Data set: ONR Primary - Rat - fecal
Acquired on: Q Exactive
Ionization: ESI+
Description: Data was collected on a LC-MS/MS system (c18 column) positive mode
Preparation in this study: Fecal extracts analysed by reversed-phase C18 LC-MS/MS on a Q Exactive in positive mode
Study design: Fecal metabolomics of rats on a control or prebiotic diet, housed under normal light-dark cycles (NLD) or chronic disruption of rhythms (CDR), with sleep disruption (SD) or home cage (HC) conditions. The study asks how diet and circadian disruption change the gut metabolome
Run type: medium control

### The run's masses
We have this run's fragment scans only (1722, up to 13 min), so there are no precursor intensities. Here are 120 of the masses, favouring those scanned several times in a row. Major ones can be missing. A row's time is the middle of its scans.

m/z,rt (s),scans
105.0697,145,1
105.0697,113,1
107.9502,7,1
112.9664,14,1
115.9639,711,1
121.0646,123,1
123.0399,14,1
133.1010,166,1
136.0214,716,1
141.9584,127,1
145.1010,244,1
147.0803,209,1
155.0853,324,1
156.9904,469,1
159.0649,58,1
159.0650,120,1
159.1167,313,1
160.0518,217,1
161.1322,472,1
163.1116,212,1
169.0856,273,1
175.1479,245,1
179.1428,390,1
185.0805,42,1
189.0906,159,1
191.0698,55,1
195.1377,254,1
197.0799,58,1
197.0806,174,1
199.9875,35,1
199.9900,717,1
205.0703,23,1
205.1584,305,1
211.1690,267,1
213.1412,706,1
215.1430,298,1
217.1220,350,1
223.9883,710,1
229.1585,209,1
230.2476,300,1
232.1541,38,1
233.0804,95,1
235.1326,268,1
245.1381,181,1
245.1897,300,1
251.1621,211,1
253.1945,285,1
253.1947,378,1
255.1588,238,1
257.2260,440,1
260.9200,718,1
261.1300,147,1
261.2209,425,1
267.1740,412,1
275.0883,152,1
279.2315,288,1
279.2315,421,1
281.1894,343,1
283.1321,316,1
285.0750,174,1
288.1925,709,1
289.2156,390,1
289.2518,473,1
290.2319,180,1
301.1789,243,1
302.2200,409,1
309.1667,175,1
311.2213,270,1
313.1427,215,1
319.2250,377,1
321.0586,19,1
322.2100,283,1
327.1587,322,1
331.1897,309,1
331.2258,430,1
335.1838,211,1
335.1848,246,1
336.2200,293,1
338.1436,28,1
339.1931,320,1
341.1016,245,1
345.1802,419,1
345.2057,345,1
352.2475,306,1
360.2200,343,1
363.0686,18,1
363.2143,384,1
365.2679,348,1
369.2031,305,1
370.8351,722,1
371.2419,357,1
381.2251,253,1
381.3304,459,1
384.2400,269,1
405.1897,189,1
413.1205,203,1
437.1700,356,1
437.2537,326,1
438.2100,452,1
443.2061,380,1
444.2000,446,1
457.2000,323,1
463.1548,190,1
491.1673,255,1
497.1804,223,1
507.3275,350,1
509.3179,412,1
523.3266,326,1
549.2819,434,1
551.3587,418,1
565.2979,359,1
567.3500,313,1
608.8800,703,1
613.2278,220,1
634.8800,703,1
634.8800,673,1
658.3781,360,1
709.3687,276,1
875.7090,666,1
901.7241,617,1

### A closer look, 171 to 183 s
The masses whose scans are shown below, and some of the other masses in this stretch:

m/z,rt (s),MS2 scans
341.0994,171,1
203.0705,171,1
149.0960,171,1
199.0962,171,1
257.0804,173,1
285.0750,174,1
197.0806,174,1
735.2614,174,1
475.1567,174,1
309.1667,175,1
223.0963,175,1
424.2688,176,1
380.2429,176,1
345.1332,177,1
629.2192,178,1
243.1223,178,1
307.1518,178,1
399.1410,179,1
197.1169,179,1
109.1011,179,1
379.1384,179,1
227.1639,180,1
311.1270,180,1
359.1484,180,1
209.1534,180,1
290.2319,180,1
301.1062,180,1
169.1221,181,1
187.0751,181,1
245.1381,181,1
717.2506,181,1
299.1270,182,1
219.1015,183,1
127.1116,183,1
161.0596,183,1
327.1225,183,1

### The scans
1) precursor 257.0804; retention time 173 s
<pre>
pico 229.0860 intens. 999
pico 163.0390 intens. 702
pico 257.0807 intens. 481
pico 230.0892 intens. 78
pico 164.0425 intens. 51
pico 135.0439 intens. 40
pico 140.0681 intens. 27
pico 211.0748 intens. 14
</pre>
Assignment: Composition C15H13O4+; not identified further.
Annotated peaks:
- 135.0439 C8H7O2+ (C7H6O2 lost)
- 163.0390 C9H7O3+ (C6H6O lost)
- 229.0860 C14H13O3+ (CO lost)
- 257.0807 C15H13O4+ (precursor)

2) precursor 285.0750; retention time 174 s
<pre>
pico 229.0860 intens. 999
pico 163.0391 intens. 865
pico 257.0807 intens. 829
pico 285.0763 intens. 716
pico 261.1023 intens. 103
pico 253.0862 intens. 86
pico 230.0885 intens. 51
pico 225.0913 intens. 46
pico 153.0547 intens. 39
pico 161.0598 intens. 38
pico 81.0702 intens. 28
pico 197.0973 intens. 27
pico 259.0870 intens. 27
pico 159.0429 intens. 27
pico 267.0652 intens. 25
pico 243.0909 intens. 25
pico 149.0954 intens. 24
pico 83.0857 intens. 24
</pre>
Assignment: Tentatively Prunetin, COc1cc(O)c2c(=O)c(-c3ccc(O)cc3)coc2c1 (C16H12O5, [M+H]+). Class: Isoflavonoids.
Structure candidates for C16H12O5 [M+H]+, most likely first:
- Prunetin, COc1cc(O)c2c(=O)c(-c3ccc(O)cc3)coc2c1 (0.66)
- none of these (0.34)
Annotated peaks:
- 163.0391 C9H7O3+ (C7H6O2 lost)
- 229.0860 C14H13O3+ (C2O2 lost)
- 257.0807 C15H13O4+ (CO lost)
- 285.0763 C16H13O5+ (precursor)

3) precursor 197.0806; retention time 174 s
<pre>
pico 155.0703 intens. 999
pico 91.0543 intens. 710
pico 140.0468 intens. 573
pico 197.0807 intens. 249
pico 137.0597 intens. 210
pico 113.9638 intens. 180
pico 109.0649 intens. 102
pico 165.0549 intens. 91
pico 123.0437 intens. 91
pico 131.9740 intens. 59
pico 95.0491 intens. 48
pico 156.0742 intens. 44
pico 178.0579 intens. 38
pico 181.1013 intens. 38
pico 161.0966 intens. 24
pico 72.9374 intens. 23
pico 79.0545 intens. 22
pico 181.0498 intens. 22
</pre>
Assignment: Likely formula C10H12O4 ([M+H]+, ion C10H13O4+).
Annotated peaks:
- 91.0543 C7H7+ (C3H6O4 lost)
- 95.0491 C6H7O+ (C4H6O3 lost)
- 109.0649 C7H9O+ (C3H4O3 lost)
- 123.0437 C7H7O2+ (C3H6O2 lost)
- 137.0597 C8H9O2+ (C2H4O2 lost)
- 140.0468 C7H8O3+•
- 155.0703 C8H11O3+ (C2H2O lost)
- 165.0549 C9H9O3+ (CH4O lost)
- 197.0807 C10H13O4+ (precursor)

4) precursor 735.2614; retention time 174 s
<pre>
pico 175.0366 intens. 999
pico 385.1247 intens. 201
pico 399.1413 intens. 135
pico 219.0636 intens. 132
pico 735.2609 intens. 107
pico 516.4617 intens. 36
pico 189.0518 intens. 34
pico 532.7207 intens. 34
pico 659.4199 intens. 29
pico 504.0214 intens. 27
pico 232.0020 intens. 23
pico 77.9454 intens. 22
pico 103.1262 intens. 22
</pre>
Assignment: Ion formula probably C37H44NaO14+.
Structure candidates for C37H44O14 [M+Na]+, most likely first:
- COc1cc(C(O)C(CO)Oc2ccc(C(O)C(CO)Oc3ccc(C(O)C(CO)c4ccc(O)c(OC)c4)cc3OC)cc2OC)ccc1O (0.13)
- none of these (0.87)
Annotated peaks:
- 175.0366 C8H8NaO3+
- 219.0636 C10H12NaO4+
- 385.1247 C19H22NaO7+
- 399.1413 C20H24NaO7+
- 735.2609 C37H44NaO14+ (precursor)

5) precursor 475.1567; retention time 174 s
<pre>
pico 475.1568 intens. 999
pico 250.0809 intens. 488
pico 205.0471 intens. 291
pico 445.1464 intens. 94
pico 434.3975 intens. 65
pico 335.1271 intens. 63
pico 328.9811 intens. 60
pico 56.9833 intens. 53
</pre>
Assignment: Likely formula C22H28O10 ([M+Na]+, ion C22H28NaO10+).
Annotated peaks:
- 205.0471 C9H10NaO4+
- 250.0809 C11H15NaO5+•
- 335.1271 C21H19O4+
- 445.1464 C21H26NaO9+ (CH2O lost)
- 475.1568 C22H28NaO10+ (precursor)

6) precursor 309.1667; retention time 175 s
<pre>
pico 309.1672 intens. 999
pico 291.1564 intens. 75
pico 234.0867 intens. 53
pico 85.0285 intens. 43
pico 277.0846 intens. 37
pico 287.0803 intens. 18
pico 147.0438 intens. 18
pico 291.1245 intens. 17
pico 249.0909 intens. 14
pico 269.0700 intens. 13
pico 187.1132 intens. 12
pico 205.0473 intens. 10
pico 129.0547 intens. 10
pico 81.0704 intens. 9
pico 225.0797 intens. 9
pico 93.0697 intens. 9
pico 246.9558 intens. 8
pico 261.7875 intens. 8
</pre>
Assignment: Ion formula probably C15H26NaO5+.
Annotated peaks:
- 81.0704 C6H9+
- 85.0285 C4H5O2+
- 93.0697 C7H9+
- 129.0547 C6H9O3+ (C9H17NaO2 lost)
- 147.0438 C9H7O2+
- 291.1564 C15H24NaO4+ (H2O lost)
- 309.1672 C15H26NaO5+ (precursor)

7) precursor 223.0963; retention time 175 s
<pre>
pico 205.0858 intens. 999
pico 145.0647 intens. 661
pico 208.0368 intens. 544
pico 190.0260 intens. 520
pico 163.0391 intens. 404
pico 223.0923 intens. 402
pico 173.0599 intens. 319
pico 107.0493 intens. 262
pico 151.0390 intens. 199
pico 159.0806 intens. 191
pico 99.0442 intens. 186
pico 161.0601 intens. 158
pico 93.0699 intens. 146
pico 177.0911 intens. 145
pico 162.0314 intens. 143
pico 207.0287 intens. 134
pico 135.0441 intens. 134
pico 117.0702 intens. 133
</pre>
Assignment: Likely formula C12H14O4 ([M+H]+, ion C12H15O4+).
Structure candidates for C12H14O4 [M+H]+, most likely first:
- 3-[4-(2-carboxyethyl)phenyl]propanoic acid, O=C(O)CCc1ccc(CCC(=O)O)cc1 (0.09)
- O=C(Cc1ccc(O)cc1)OCC=CCO (in silico) (0.08)
- none of these (0.83)
Annotated peaks:
- 93.0699 C7H9+ (C5H6O4 lost)
- 99.0442 C5H7O2+ (C7H8O2 lost)
- 107.0493 C7H7O+ (C5H8O3 lost)
- 117.0702 C9H9+ (C3H6O4 lost)
- 135.0441 C8H7O2+ (C4H8O2 lost)
- 145.0647 C10H9O+ (C2H6O3 lost)
- 151.0390 C8H7O3+ (C4H8O lost)
- 159.0806 C11H11O+ (CH2O2 + H2O lost)
- 161.0601 C10H9O2+ (C2H6O2 lost)
- 162.0314 C9H6O3+•
- 163.0391 C9H7O3+ (C3H8O lost)
- 173.0599 C11H9O2+
- 177.0911 C11H13O2+ (CH2O2 lost)
- 205.0858 C12H13O3+ (H2O lost)

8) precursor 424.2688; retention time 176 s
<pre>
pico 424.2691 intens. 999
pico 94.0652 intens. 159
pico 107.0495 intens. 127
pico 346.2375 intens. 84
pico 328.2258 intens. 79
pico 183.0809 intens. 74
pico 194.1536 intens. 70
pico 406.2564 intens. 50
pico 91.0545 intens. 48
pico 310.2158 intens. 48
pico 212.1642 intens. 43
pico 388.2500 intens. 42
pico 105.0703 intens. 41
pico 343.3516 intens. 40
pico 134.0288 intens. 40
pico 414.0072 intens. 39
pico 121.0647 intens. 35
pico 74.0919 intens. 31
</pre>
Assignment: Ion formula probably C23H38NO6+.
Annotated peaks:
- 91.0545 C7H7+
- 94.0652 C6H8N+
- 105.0703 C8H9+
- 107.0495 C7H7O+
- 121.0647 C8H9O+
- 183.0809 C13H11O+
- 194.1536 C12H20NO+
- 212.1642 C12H22NO2+
- 310.2158 C21H28NO+
- 346.2375 C21H32NO3+ (C2H6O3 lost)
- 424.2691 C23H38NO6+ (precursor)

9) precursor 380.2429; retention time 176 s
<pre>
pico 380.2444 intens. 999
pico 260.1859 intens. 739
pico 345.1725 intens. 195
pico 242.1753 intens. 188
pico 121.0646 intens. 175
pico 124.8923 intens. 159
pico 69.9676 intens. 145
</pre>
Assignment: Ion formula probably C21H34NO5+.
Structure candidates for C21H30O5 [M+NH4]+, most likely first:
- Hydrocortisone, CC12CCC(=O)C=C1CCC1C2C(O)CC2(C)C1CCC2(O)C(=O)CO (0.20)
- none of these (0.80)
Annotated peaks:
- 121.0646 C8H9O+
- 242.1753 C13H24NO3+ (C8H10O2 lost)
- 260.1859 C13H26NO4+ (C8H8O lost)
- 380.2444 C21H34NO5+ (precursor)

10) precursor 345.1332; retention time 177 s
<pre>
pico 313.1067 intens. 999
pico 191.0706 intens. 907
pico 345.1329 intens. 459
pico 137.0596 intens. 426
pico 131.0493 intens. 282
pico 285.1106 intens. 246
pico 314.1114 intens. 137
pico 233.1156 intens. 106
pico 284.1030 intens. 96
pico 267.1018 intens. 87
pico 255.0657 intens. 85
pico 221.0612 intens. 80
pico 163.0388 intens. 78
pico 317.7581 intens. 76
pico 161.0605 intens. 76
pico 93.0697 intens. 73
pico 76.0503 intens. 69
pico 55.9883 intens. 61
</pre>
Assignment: Ion formula probably C19H21O6+.
Annotated peaks:
- 93.0697 C7H9+
- 131.0493 C9H7O+
- 137.0596 C8H9O2+
- 161.0605 C10H9O2+ (C9H12O4 lost)
- 163.0388 C9H7O3+ (C10H14O3 lost)
- 191.0706 C11H11O3+ (C8H10O3 lost)
- 255.0657 C15H11O4+ (C4H10O2 lost)
- 267.1018 C17H15O3+ (C2H6O3 lost)
- 313.1067 C18H17O5+ (CH4O lost)
- 345.1329 C19H21O6+ (precursor)

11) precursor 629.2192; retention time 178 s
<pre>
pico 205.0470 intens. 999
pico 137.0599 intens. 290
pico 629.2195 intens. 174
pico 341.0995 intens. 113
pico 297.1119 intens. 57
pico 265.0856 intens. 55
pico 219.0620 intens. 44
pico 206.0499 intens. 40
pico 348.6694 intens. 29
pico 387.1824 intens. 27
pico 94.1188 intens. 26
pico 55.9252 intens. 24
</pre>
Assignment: Likely formula C30H38O13 ([M+Na]+, ion C30H38NaO13+).
Annotated peaks:
- 137.0599 C8H9O2+
- 205.0470 C9H10NaO4+
- 219.0620 C10H12NaO4+
- 265.0856 C17H13O3+
- 297.1119 C18H17O4+
- 341.0995 C17H18NaO6+
- 629.2195 C30H38NaO13+ (precursor)

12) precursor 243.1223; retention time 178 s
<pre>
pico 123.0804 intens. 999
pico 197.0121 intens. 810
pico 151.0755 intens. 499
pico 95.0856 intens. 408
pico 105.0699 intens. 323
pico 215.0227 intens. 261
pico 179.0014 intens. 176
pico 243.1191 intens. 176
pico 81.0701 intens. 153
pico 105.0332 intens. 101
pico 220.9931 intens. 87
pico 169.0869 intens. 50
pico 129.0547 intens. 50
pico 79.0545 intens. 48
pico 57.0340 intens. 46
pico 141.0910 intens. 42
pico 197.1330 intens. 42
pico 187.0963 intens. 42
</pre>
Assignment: Composition C12H19O5+; not identified further. This scan alone may not settle the call.
Annotated peaks:
- 57.0340 C3H5O+ (C9H14O4 lost)
- 79.0545 C6H7+ (C6H12O5 lost)
- 81.0701 C6H9+ (C6H10O5 lost)
- 95.0856 C7H11+ (C5H8O5 lost)
- 105.0332 C7H5O+
- 105.0699 C8H9+ (C4H10O5 lost)
- 123.0804 C8H11O+ (C4H8O4 lost)
- 129.0547 C6H9O3+ (C6H10O2 lost)
- 141.0910 C8H13O2+ (C4H6O3 lost)
- 151.0755 C9H11O2+ (C3H8O3 lost)
- 169.0869 C9H13O3+ (C3H6O2 lost)
- 187.0963 C9H15O4+ (C3H4O lost)

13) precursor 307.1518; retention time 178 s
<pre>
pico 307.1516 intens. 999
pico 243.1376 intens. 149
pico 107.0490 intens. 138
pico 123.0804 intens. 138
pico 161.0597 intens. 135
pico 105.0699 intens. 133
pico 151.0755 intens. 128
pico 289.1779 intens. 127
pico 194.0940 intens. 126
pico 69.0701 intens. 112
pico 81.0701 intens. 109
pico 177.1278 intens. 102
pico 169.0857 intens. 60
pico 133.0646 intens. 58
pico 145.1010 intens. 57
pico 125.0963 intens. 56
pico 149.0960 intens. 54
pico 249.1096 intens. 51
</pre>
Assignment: Ion formula probably C15H24NaO5+. This ion alone may not settle the call.
Annotated peaks:
- 69.0701 C5H9+
- 81.0701 C6H9+
- 105.0699 C8H9+
- 107.0490 C7H7O+
- 123.0804 C8H11O+ (C7H13NaO4 lost)
- 125.0963 C8H13O+ (C7H11NaO4 lost)
- 133.0646 C9H9O+
- 145.1010 C11H13+
- 149.0960 C10H13O+ (C5H11NaO4 lost)
- 151.0755 C9H11O2+ (C6H13NaO3 lost)
- 161.0597 C10H9O2+
- 169.0857 C9H13O3+ (C6H11NaO2 lost)
- 177.1278 C12H17O+ (C3H7NaO4 lost)
- 194.0940 C11H14O3+•
- 249.1096 C12H18NaO4+ (C3H6O lost)
- 307.1516 C15H24NaO5+ (precursor)

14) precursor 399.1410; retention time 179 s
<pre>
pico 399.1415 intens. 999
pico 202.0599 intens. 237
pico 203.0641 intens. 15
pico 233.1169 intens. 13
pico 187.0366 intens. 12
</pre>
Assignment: Likely formula C20H24O7 ([M+Na]+, ion C20H24NaO7+).
Structure candidates for C20H24O7 [M+Na]+, most likely first:
- COc1cc(C(O)C(CO)Oc2ccc(C=CCO)cc2OC)ccc1O (0.39)
- none of these (0.61)
Annotated peaks:
- 187.0366 C9H8NaO3+
- 202.0599 C10H11NaO3+•
- 233.1169 C14H17O3+ (C6H7NaO4 lost)
- 399.1415 C20H24NaO7+ (precursor)

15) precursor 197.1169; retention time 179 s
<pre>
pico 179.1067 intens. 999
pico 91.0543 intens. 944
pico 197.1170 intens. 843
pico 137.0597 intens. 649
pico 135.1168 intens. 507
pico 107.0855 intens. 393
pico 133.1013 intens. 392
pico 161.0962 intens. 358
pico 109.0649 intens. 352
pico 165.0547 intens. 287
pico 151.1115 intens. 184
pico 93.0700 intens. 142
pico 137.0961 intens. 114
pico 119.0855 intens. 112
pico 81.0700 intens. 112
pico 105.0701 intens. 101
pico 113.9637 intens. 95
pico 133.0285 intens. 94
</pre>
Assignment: [M+H]+ of C11H16O3. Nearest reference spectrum Loliolide, CC1(C)CC(O)CC2(C)OC(=O)C=C12; the fit is partial, so an isomer is as likely.
Annotated peaks:
- 81.0700 C6H9+ (C5H8O3 lost)
- 91.0543 C7H7+ (C4H10O3 lost)
- 93.0700 C7H9+ (C4H8O3 lost)
- 105.0701 C8H9+ (C3H8O3 lost)
- 107.0855 C8H11+ (C3H6O3 lost)
- 109.0649 C7H9O+ (C4H8O2 lost)
- 119.0855 C9H11+ (C2H6O3 lost)
- 133.1013 C10H13+ (CH2O2 + H2O lost)
- 135.1168 C10H15+ (CH2O3 lost)
- 137.0597 C8H9O2+ (C3H8O lost)
- 137.0961 C9H13O+ (C2H4O2 lost)
- 151.1115 C10H15O+ (CH2O2 lost)
- 161.0962 C11H13O+ (2 H2O lost)
- 179.1067 C11H15O2+ (H2O lost)
- 197.1170 C11H17O3+ (precursor)

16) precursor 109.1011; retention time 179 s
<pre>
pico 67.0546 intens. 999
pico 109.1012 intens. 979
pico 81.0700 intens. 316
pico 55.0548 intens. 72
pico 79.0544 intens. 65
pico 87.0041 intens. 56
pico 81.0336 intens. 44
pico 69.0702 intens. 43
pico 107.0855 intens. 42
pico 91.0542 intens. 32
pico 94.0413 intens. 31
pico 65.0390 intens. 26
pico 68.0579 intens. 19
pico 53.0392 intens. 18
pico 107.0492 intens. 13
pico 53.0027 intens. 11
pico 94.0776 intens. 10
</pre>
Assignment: Composition C8H13+; not identified further.
Annotated peaks:
- 55.0548 C4H7+ (C4H6 lost)
- 67.0546 C5H7+ (C3H6 lost)
- 69.0702 C5H9+ (C3H4 lost)
- 79.0544 C6H7+ (C2H6 lost)
- 81.0700 C6H9+ (C2H4 lost)
- 109.1012 C8H13+ (precursor)

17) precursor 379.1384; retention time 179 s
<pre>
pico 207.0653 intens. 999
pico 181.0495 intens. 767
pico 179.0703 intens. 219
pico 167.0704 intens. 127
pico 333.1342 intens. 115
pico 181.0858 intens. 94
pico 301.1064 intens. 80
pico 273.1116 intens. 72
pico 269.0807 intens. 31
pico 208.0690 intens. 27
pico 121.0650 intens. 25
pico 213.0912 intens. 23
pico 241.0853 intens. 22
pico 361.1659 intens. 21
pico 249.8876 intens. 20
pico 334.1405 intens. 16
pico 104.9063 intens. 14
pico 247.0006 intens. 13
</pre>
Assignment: Likely formula C19H22O8 ([M+H]+, ion C19H23O8+).
Structure candidates for C19H22O8 [M+H]+, most likely first:
- COc1cc(C(=O)C(CO)c2cc(OC)c(O)c(OC)c2)cc(OC)c1O (0.19)
- COc1cc(C(=O)C(CO)Oc2c(OC)cccc2OC)cc(OC)c1O (0.07)
- none of these (0.74)
Annotated peaks:
- 167.0704 C9H11O3+
- 179.0703 C10H11O3+
- 181.0495 C9H9O4+ (C10H14O4 lost)
- 181.0858 C10H13O3+ (C9H10O5 lost)
- 207.0653 C11H11O4+ (C8H12O4 lost)
- 273.1116 C16H17O4+ (C3H6O4 lost)
- 301.1064 C17H17O5+ (C2H6O3 lost)
- 333.1342 C18H21O6+ (CH2O2 lost)

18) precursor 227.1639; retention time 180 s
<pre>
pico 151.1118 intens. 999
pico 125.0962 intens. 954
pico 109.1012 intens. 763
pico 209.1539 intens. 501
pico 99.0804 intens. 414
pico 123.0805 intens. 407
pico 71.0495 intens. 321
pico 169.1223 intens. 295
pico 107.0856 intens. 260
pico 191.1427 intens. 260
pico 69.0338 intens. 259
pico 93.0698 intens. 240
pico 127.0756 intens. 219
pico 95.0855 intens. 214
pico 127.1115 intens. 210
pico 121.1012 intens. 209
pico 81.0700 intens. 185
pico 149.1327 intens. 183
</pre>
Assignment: Composition C13H23O3+; not identified further.
Annotated peaks:
- 69.0338 C4H5O+ (C9H18O2 lost)
- 71.0495 C4H7O+ (C9H16O2 lost)
- 81.0700 C6H9+ (C7H14O3 lost)
- 93.0698 C7H9+ (C6H14O3 lost)
- 95.0855 C7H11+ (C6H12O3 lost)
- 99.0804 C6H11O+ (C7H12O2 lost)
- 107.0856 C8H11+ (C5H12O3 lost)
- 109.1012 C8H13+ (C5H10O3 lost)
- 121.1012 C9H13+ (C4H10O3 lost)
- 123.0805 C8H11O+ (C5H12O2 lost)
- 125.0962 C8H13O+ (C5H10O2 lost)
- 127.0756 C7H11O2+ (C6H12O lost)
- 127.1115 C8H15O+ (C5H8O2 lost)
- 149.1327 C11H17+ (C2H6O3 lost)
- 151.1118 C10H15O+ (C3H8O2 lost)
- 169.1223 C10H17O2+ (C3H6O lost)
- 191.1427 C13H19O+ (2 H2O lost)
- 209.1539 C13H21O2+ (H2O lost)

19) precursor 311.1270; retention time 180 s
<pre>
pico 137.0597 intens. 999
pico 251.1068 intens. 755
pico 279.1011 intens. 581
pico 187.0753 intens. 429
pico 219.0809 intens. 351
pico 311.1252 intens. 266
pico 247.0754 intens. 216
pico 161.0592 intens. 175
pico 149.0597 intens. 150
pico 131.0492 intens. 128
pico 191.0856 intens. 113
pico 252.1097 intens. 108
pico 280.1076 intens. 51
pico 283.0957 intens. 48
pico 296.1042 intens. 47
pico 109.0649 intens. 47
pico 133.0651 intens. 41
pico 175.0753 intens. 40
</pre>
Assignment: Composition C19H19O4+; not identified further.
Structure candidates for C19H20O5 [M+H-H2O]+, most likely first:
- COc1cc(C2COc3c(OC)cc(C=CCO)cc32)ccc1O (0.08)
- COc1cc(C2Oc3ccc(C=CCO)cc3C2OC)ccc1O (0.03)
- none of these (0.89)
Annotated peaks:
- 109.0649 C7H9O+
- 131.0492 C9H7O+ (C10H12O3 lost)
- 133.0651 C9H9O+ (C10H10O3 lost)
- 137.0597 C8H9O2+ (C11H10O2 lost)
- 149.0597 C9H9O2+ (C10H10O2 lost)
- 161.0592 C10H9O2+ (C9H10O2 lost)
- 175.0753 C11H11O2+ (C8H8O2 lost)
- 187.0753 C12H11O2+ (C7H8O2 lost)
- 191.0856 C15H11+ (C4H8O4 lost)
- 219.0809 C16H11O+ (C3H8O3 lost)
- 247.0754 C17H11O2+
- 251.1068 C17H15O2+ (C2H4O2 lost)
- 279.1011 C18H15O3+ (CH4O lost)
- 283.0957 C17H15O4+ (C2H4 lost)
- 311.1252 C19H19O4+ (precursor)

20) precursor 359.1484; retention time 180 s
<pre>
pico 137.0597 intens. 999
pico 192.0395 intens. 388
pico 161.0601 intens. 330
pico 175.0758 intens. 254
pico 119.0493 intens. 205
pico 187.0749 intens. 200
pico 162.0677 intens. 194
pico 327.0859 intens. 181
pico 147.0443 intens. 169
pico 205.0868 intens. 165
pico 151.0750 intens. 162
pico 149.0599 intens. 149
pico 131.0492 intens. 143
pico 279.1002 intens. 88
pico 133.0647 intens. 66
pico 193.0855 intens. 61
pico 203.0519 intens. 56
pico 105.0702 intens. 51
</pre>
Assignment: Tentatively COc1cc(C(O)C(CO)Oc2ccc(C=CCO)cc2OC)ccc1O (C20H24O7, [M+H-H2O]+).
Structure candidates for C20H24O7 [M+H-H2O]+, most likely first:
- COc1cc(C(O)C(CO)Oc2ccc(C=CCO)cc2OC)ccc1O (0.56)
- none of these (0.44)
Annotated peaks:
- 105.0702 C8H9+
- 119.0493 C8H7O+
- 131.0492 C9H7O+
- 133.0647 C9H9O+
- 137.0597 C8H9O2+
- 147.0443 C9H7O2+
- 149.0599 C9H9O2+
- 151.0750 C9H11O2+
- 161.0601 C10H9O2+ (C10H14O4 lost)
- 162.0677 C10H10O2+•
- 175.0758 C11H11O2+ (C9H12O4 lost)
- 187.0749 C12H11O2+ (C8H12O4 lost)
- 193.0855 C11H13O3+ (C9H10O3 lost)
- 205.0868 C12H13O3+ (C8H10O3 lost)

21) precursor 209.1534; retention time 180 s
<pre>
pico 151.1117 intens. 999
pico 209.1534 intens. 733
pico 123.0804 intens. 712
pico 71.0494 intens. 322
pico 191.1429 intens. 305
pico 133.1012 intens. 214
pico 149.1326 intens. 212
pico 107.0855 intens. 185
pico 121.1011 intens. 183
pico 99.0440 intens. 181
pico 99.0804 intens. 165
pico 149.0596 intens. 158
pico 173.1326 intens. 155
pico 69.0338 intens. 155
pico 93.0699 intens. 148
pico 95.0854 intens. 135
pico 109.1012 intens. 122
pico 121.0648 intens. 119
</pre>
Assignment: Composition C13H21O2+; not identified further.
Annotated peaks:
- 69.0338 C4H5O+ (C9H16O lost)
- 71.0494 C4H7O+ (C9H14O lost)
- 93.0699 C7H9+ (C6H12O2 lost)
- 95.0854 C7H11+ (C6H10O2 lost)
- 99.0440 C5H7O2+ (C8H14 lost)
- 99.0804 C6H11O+ (C7H10O lost)
- 107.0855 C8H11+ (C5H10O2 lost)
- 109.1012 C8H13+ (C5H8O2 lost)
- 121.0648 C8H9O+ (C5H12O lost)
- 121.1011 C9H13+ (C4H8O2 lost)
- 123.0804 C8H11O+ (C5H10O lost)
- 133.1012 C10H13+ (C3H8O2 lost)
- 149.1326 C11H17+ (C2H4O2 lost)
- 151.1117 C10H15O+ (C3H6O lost)
- 173.1326 C13H17+ (2 H2O lost)
- 191.1429 C13H19O+ (H2O lost)
- 209.1534 C13H21O2+ (precursor)

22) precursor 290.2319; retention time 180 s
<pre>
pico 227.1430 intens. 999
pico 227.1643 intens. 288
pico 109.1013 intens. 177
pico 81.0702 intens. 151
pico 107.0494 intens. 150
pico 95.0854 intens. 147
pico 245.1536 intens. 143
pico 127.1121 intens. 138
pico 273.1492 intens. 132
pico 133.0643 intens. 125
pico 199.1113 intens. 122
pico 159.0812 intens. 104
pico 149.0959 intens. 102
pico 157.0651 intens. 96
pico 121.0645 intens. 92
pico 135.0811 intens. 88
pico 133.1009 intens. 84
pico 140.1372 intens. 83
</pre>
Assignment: By mass alone: 127.1121 C8H15O+, 81.0702 C6H9+. No confident formula. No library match.

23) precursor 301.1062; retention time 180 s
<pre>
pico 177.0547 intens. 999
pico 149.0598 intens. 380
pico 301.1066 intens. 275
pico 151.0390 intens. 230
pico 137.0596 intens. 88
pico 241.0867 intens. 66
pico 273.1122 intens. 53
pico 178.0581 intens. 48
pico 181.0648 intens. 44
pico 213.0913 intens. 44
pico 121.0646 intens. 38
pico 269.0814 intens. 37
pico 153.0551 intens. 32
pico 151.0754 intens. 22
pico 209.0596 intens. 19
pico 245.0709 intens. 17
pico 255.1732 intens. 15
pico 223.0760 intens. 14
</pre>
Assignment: Level 3: related to the [M+H]+ ion of a known compound, COc1ccc2c(c1)C(=O)CC(c1ccccc1)O2, with +CH2O2 (+46.0055 Da). So [M+H]+ of C17H16O5. The formula is firmer than the structure.
Annotated peaks:
- 137.0596 C8H9O2+ (C9H8O3 lost)
- 149.0598 C9H9O2+ (C8H8O3 lost)
- 151.0390 C8H7O3+ (C9H10O2 lost)
- 177.0547 C10H9O3+ (C7H8O2 lost)
- 213.0913 C14H13O2+ (C3H4O3 lost)
- 223.0760 C15H11O2+ (C2H6O3 lost)
- 241.0867 C15H13O3+ (C2H4O2 lost)
- 269.0814 C16H13O4+ (CH4O lost)
- 301.1066 C17H17O5+ (precursor)

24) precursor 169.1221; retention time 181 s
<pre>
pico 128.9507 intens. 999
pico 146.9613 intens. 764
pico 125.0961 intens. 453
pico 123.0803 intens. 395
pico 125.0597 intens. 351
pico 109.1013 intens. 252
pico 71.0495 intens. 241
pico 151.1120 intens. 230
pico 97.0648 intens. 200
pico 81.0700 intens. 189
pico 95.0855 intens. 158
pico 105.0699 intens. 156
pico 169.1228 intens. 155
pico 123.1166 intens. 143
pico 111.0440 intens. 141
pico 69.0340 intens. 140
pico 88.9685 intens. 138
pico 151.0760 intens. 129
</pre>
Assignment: Likely formula C10H16O2 ([M+H]+, ion C10H17O2+).
Annotated peaks:
- 69.0340 C4H5O+ (C6H12O lost)
- 71.0495 C4H7O+ (C6H10O lost)
- 81.0700 C6H9+ (C4H8O2 lost)
- 95.0855 C7H11+ (C3H6O2 lost)
- 97.0648 C6H9O+ (C4H8O lost)
- 105.0699 C8H9+
- 109.1013 C8H13+ (C2H4O2 lost)
- 111.0440 C6H7O2+ (C4H10 lost)
- 123.0803 C8H11O+ (C2H6O lost)
- 123.1166 C9H15+ (CH2O2 lost)
- 125.0597 C7H9O2+ (C3H8 lost)
- 125.0961 C8H13O+ (C2H4O lost)
- 151.1120 C10H15O+ (H2O lost)
- 169.1228 C10H17O2+ (precursor)

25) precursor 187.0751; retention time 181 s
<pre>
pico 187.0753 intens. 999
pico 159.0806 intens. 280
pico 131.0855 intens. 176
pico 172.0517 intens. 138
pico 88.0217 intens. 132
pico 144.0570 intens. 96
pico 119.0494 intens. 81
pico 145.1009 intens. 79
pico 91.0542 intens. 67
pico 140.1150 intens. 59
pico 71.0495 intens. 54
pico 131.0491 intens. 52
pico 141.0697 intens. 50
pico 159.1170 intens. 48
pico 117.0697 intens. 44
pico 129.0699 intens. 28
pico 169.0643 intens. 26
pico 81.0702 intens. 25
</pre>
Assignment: Composition C12H11O2+; not identified further.
Annotated peaks:
- 71.0495 C4H7O+ (C8H4O lost)
- 91.0542 C7H7+ (C5H4O2 lost)
- 117.0697 C9H9+ (C3H2O2 lost)
- 119.0494 C8H7O+ (C4H4O lost)
- 129.0699 C10H9+ (C2H2O2 lost)
- 131.0491 C9H7O+ (C3H4O lost)
- 131.0855 C10H11+ (C2O2 lost)
- 141.0697 C11H9+ (CH2O2 lost)
- 144.0570 C10H8O+•
- 159.0806 C11H11O+ (CO lost)
- 169.0643 C12H9O+ (H2O lost)
- 172.0517 C11H8O2+•
- 187.0753 C12H11O2+ (precursor)

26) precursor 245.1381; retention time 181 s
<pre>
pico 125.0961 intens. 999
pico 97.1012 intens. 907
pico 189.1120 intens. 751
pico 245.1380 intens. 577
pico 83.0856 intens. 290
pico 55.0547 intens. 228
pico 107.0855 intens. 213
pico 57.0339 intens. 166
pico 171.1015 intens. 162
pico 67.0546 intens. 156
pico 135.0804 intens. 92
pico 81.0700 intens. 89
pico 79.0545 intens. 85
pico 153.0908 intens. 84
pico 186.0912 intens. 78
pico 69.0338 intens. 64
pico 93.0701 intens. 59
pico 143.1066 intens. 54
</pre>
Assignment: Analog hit: Diethyl 2-methyl-3-oxosuccinate | CCOC(=O)C(=O)C(C)C(=O)OCC | [M+H]+ | delta +42.0470 | +C3H6. So [M+H]+ of C12H20O5. The formula is firmer than the structure.
Annotated peaks:
- 55.0547 C4H7+ (C8H14O5 lost)
- 57.0339 C3H5O+ (C9H16O4 lost)
- 67.0546 C5H7+ (C7H14O5 lost)
- 69.0338 C4H5O+ (C8H16O4 lost)
- 79.0545 C6H7+ (C6H14O5 lost)
- 81.0700 C6H9+ (C6H12O5 lost)
- 83.0856 C6H11+ (C6H10O5 lost)
- 93.0701 C7H9+ (C5H12O5 lost)
- 97.1012 C7H13+ (C5H8O5 lost)
- 107.0855 C8H11+ (C4H10O5 lost)
- 125.0961 C8H13O+ (C4H8O4 lost)
- 135.0804 C9H11O+
- 153.0908 C9H13O2+ (C3H8O3 lost)
- 171.1015 C9H15O3+ (C3H6O2 lost)
- 189.1120 C9H17O4+ (C3H4O lost)
- 245.1380 C12H21O5+ (precursor)

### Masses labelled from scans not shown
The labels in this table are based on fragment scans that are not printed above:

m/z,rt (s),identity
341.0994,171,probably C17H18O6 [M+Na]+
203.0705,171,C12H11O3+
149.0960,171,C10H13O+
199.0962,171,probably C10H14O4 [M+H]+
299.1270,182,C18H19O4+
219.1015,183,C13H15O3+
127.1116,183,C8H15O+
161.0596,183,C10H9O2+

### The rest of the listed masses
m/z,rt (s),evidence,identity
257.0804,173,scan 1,C15H13O4+
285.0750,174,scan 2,"tentatively Prunetin, C16H12O5 [M+H]+"
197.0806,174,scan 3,probably C10H12O4 [M+H]+
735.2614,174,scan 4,tentatively C37H44NaO14+
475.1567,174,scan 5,probably C22H28O10 [M+Na]+
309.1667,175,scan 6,tentatively C15H26NaO5+
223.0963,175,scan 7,probably C12H14O4 [M+H]+
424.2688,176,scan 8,tentatively C23H38NO6+
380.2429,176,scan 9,tentatively C21H34NO5+
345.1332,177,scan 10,tentatively C19H21O6+
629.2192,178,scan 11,probably C30H38O13 [M+Na]+
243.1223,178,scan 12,probably C12H19O5+
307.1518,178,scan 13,tentatively C15H24NaO5+
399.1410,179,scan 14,probably C20H24O7 [M+Na]+
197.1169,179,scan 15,"tentatively Loliolide or an isomer, C11H16O3 [M+H]+"
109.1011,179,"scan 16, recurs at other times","C8H13+ (perhaps background, or a peak's tail)"
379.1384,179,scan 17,probably C19H22O8 [M+H]+
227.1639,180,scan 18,C13H23O3+
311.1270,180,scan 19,C19H19O4+
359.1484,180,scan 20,"tentatively COc1cc(C(O)C(CO)Oc2ccc(C=CCO)cc2OC)ccc1O, C20H24O7 [M+H-H2O]+"
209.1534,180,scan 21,C13H21O2+
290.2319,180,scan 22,unknown
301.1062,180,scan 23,probably C17H16O5 [M+H]+
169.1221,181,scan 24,probably C10H16O2 [M+H]+
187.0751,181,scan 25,C12H11O2+
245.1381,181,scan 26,probably C12H20O5 [M+H]+
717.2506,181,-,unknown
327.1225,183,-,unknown